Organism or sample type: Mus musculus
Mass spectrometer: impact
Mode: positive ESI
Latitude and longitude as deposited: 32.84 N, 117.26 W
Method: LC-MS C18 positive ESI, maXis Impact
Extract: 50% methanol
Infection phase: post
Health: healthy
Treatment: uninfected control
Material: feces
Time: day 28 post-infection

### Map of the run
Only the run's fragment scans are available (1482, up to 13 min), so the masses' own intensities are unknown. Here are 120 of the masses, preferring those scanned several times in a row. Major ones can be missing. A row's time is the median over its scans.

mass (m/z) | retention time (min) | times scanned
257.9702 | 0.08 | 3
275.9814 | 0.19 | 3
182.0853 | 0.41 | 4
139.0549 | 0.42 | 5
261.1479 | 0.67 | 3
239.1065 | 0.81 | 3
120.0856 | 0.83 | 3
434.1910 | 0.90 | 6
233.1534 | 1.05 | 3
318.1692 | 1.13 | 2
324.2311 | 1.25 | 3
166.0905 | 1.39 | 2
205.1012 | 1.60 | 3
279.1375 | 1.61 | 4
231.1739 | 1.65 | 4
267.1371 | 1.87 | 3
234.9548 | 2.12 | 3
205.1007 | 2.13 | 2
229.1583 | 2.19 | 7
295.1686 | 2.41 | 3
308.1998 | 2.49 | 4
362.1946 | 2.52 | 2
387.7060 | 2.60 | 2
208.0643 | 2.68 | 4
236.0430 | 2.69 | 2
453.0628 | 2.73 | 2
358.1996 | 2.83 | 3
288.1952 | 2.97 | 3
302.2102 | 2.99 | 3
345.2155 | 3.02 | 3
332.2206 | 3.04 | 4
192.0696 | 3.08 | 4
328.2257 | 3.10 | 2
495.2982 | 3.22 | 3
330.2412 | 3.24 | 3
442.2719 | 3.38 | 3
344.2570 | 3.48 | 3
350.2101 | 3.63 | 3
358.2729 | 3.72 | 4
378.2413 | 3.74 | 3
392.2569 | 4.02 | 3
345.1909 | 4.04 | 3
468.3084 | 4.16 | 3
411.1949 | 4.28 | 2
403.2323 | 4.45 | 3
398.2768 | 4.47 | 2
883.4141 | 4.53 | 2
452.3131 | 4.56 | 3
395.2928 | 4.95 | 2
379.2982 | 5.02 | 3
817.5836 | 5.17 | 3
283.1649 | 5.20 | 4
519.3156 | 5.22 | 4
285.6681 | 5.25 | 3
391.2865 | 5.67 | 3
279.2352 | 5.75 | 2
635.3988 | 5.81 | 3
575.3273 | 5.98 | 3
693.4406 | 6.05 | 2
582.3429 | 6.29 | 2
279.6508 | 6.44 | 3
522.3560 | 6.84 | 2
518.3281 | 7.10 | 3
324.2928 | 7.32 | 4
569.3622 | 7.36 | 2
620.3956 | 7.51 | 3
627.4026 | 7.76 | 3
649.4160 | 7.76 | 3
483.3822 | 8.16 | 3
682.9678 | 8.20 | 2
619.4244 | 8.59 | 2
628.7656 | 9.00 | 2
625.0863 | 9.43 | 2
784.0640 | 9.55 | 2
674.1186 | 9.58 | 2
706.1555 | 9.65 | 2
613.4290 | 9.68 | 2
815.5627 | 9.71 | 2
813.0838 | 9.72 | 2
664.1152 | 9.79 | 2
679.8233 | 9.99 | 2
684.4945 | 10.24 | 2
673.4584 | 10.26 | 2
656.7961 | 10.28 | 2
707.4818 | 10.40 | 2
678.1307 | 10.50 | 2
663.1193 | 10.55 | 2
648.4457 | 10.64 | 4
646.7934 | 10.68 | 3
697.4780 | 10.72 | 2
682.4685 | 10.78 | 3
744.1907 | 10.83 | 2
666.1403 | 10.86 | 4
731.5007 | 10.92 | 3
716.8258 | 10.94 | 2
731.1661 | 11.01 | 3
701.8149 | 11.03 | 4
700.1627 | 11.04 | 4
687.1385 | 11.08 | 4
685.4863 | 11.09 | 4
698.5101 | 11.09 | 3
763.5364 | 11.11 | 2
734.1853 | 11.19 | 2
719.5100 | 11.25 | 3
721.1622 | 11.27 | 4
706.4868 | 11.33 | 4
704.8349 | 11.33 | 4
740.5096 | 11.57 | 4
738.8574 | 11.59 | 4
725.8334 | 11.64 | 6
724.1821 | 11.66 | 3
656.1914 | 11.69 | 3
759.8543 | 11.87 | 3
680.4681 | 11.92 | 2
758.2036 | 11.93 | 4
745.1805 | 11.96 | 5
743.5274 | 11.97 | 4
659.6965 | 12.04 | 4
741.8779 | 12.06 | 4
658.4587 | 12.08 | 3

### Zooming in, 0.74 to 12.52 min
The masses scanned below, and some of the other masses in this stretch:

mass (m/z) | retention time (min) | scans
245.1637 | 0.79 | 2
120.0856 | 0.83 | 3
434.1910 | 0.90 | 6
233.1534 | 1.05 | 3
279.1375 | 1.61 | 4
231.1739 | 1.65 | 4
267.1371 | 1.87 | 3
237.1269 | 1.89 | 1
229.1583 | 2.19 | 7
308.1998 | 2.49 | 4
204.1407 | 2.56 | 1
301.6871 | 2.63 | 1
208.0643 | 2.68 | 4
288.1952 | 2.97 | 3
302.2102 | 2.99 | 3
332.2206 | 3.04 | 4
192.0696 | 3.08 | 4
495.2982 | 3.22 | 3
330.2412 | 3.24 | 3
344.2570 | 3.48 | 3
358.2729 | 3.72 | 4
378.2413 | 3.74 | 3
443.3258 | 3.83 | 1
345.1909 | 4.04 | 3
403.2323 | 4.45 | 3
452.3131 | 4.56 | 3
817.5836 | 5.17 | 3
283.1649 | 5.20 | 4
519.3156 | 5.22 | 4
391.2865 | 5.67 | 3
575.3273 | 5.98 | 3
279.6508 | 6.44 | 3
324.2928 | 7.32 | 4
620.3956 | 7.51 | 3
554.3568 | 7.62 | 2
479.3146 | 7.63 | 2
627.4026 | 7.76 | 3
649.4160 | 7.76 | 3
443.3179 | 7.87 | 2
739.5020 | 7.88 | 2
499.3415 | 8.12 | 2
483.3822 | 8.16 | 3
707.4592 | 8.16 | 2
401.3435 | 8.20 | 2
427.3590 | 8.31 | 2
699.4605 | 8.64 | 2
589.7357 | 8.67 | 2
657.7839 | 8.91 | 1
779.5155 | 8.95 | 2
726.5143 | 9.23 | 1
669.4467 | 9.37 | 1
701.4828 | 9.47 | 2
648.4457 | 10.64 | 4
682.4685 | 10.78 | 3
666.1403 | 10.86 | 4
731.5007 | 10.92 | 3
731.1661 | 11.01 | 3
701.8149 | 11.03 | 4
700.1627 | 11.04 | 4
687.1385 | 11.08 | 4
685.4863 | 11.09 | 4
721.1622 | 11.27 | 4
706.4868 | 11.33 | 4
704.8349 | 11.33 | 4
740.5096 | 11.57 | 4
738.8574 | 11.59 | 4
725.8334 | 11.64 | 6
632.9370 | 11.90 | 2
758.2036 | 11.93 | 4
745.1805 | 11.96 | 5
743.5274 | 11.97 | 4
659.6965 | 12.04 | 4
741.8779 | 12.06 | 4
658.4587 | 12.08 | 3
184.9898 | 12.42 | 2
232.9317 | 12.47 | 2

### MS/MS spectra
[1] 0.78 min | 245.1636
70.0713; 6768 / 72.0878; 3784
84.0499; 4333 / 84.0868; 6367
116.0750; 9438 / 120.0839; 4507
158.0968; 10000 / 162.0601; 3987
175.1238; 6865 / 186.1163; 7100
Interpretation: No confident match or formula.

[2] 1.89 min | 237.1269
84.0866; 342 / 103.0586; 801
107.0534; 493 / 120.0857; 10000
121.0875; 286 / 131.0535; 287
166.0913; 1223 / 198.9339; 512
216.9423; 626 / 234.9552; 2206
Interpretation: Tentative formulas, best first: C9H21N2O3S+ 0.18.

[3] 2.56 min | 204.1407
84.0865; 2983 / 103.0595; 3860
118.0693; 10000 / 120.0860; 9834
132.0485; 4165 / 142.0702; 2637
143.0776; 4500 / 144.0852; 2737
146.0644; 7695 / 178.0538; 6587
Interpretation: Tentative formulas, best first: C10H22NOS+ 0.19.

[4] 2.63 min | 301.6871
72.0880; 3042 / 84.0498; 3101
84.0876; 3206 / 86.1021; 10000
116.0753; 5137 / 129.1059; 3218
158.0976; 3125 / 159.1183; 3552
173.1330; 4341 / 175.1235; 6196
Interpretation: No confident match or formula.

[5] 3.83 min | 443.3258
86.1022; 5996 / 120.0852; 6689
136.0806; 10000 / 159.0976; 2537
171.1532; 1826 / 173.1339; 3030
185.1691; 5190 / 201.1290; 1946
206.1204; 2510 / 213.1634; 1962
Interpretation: No annotation.

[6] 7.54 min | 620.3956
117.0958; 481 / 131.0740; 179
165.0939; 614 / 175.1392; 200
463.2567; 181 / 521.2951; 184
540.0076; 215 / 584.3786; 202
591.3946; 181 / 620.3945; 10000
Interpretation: Precursor loses 2 H2O to 584.3786.

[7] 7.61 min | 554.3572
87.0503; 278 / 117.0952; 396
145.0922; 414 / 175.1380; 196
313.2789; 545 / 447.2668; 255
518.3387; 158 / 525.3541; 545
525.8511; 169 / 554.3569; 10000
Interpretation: Precursor loses 2 H2O to 518.3387.

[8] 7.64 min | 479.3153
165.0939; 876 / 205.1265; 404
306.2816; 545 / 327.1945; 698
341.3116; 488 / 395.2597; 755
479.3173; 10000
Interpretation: Ion C29H44NaO4+, likely [M+Na]+ of C29H44O4; structure open.

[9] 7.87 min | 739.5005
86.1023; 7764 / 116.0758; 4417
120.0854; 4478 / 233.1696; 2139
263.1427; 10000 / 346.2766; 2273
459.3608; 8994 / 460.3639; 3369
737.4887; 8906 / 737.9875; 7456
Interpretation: Ion formula probably C42H67N4O7+. A better scan would help confirm this.

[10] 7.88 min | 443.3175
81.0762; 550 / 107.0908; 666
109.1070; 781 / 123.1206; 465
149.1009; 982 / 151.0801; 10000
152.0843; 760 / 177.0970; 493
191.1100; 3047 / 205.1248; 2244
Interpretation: Ion formula probably C28H43O4+. A better scan would help confirm this. Some main peaks are unassigned, so the spectrum may be mixed.

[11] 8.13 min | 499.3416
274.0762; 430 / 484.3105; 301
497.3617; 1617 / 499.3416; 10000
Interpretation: Ion formula probably C29H48NaO5+. A better scan would help confirm this.

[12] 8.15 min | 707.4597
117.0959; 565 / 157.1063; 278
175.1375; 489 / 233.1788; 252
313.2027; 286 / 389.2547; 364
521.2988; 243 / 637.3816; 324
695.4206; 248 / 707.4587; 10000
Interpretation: Ion formula probably C34H68NaO13+. A better scan would help confirm this.

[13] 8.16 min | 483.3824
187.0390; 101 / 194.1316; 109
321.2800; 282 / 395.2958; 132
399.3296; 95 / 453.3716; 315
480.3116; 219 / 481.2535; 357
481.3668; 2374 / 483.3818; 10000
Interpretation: Ion formula probably C30H52NaO3+. A better scan would help confirm this.

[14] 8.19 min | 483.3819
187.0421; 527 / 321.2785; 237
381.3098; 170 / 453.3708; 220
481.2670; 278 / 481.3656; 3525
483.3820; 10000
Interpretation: Ion formula probably C30H52NaO3+. A better scan would help confirm this.

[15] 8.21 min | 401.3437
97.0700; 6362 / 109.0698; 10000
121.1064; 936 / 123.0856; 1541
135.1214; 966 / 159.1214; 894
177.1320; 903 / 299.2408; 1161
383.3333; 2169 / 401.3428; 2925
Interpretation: Ion C27H45O2+, likely [M+H]+ of C27H44O2; structure open. Some main peaks are unassigned, so the spectrum may be mixed.

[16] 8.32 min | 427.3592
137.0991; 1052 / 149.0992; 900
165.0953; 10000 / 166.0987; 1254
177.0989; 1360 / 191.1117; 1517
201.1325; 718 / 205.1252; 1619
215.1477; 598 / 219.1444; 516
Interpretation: Ion formula C29H47O2+; adduct and structure open. A better scan would help confirm this. Some main peaks are unassigned, so the spectrum may be mixed.

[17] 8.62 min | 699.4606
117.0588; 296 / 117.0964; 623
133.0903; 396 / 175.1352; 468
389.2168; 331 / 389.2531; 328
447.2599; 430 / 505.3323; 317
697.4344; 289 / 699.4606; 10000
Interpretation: No confident match or formula.

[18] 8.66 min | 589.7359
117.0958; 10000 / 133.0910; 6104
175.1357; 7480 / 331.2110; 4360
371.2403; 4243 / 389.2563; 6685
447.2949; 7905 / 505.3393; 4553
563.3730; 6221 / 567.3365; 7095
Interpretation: No confident match or formula.

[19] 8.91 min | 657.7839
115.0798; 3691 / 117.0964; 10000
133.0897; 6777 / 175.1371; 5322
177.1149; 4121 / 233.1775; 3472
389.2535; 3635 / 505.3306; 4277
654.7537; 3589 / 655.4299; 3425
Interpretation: No confident match or formula.

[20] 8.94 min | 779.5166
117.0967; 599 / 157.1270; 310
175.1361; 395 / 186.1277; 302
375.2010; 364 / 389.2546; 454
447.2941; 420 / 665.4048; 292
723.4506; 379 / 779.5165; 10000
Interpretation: Precursor loses C4H8 to 723.4506.

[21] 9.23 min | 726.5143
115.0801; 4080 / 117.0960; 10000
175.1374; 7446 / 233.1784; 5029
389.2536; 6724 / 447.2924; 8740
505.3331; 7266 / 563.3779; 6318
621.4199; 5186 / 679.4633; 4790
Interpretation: Unassigned.

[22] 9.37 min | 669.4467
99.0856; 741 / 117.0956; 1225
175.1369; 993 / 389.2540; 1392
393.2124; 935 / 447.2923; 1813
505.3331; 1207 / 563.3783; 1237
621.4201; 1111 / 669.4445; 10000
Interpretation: No annotation.

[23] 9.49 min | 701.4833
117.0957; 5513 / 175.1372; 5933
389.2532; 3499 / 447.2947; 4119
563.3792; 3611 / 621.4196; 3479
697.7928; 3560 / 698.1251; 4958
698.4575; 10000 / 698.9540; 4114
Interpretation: Tentative formulas, best first: C44H60F3N4+ 0.16.

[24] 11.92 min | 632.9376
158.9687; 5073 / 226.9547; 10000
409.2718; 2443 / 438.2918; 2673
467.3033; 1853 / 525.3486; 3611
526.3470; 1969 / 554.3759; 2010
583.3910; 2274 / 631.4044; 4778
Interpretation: Reads as inorganic or metal-containing ion. A better scan would help confirm this. Estimated probability 0.75.

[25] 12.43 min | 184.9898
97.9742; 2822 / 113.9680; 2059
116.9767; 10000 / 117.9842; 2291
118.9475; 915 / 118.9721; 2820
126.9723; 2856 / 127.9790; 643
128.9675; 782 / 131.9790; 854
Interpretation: Reads as inorganic or metal-containing ion. Estimated probability 0.80.

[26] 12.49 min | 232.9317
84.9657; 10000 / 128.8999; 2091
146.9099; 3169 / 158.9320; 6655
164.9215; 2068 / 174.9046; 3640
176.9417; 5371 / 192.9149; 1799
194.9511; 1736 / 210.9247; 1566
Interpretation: Reads as inorganic or metal-containing ion. Estimated probability 0.80.

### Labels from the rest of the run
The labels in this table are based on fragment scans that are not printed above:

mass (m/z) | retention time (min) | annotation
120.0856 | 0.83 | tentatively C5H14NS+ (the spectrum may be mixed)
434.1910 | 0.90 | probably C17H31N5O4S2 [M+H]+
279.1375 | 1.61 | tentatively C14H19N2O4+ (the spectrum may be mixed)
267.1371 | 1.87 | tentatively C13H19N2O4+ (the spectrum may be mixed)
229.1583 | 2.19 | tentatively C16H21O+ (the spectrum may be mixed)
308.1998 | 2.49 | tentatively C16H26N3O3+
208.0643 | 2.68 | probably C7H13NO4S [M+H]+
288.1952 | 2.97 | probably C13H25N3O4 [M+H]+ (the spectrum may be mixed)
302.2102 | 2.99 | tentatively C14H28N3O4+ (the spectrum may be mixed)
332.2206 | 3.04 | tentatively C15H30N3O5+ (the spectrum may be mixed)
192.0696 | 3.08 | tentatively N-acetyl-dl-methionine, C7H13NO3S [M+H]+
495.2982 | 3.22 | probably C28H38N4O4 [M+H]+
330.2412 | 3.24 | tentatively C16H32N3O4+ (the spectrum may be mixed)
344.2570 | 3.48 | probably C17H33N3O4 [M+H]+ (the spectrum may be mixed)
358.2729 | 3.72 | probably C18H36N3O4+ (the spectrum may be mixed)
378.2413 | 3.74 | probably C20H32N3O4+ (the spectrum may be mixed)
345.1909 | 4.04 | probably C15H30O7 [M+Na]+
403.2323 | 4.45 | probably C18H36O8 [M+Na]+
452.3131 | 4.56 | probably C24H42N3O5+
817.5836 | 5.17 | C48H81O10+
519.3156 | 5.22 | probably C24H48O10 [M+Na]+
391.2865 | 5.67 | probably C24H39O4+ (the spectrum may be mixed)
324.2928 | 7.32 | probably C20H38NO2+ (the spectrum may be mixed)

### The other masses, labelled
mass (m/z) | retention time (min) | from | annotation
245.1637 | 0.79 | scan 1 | unassigned
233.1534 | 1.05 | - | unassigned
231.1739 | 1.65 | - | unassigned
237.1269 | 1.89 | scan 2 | unassigned
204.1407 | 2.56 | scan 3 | unassigned
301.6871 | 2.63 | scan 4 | unassigned
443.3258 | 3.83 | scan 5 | unassigned
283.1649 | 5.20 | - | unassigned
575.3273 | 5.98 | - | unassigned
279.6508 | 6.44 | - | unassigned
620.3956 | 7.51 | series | probably an ethoxylated polymer, in a series with steps of C2H4O
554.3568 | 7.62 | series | probably an ethoxylated polymer, in a series with steps of C2H4O
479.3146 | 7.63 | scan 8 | probably C29H44O4 [M+Na]+
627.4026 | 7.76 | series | probably an ethoxylated polymer, in a series with steps of C2H4O
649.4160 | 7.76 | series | probably an ethoxylated polymer, in a series with steps of C2H4O
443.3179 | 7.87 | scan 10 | tentatively C28H43O4+ (the spectrum may be mixed)
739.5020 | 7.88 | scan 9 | tentatively C42H67N4O7+
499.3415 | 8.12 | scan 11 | tentatively C29H48NaO5+
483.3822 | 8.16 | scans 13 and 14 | tentatively C30H52NaO3+
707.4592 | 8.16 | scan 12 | tentatively C34H68NaO13+
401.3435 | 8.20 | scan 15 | probably C27H44O2 [M+H]+ (the spectrum may be mixed)
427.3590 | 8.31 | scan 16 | probably C29H47O2+ (the spectrum may be mixed)
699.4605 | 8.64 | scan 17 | unassigned
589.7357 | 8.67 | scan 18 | unassigned
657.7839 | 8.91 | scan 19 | unassigned
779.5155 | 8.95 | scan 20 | unassigned
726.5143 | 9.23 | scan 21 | unassigned
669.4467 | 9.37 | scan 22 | unassigned
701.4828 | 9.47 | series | probably an ethoxylated polymer, in a series with steps of C2H4O
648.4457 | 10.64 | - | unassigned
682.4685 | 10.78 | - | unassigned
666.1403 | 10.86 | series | probably an ethoxylated polymer, in a series with steps of C2H4O
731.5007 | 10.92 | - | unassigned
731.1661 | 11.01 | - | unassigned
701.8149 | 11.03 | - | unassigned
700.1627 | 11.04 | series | probably an ethoxylated polymer, in a series with steps of C2H4O
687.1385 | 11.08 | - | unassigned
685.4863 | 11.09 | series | probably an ethoxylated polymer, in a series with steps of C2H4O
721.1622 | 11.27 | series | probably an ethoxylated polymer, in a series with steps of C2H4O
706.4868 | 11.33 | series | probably an ethoxylated polymer, in a series with steps of C2H4O
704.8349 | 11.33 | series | probably an ethoxylated polymer, in a series with steps of C2H4O
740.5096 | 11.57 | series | probably an ethoxylated polymer, in a series with steps of C2H4O
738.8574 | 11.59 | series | probably an ethoxylated polymer, in a series with steps of C2H4O
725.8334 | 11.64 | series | probably an ethoxylated polymer, in a series with steps of C2H4O
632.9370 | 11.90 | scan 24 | probably an inorganic or metal-containing ion
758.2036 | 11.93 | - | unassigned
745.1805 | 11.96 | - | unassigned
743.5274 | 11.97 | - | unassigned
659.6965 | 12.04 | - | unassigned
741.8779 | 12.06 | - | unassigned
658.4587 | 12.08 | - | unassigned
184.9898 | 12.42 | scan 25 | probably an inorganic or metal-containing ion
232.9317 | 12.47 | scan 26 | probably an inorganic or metal-containing ion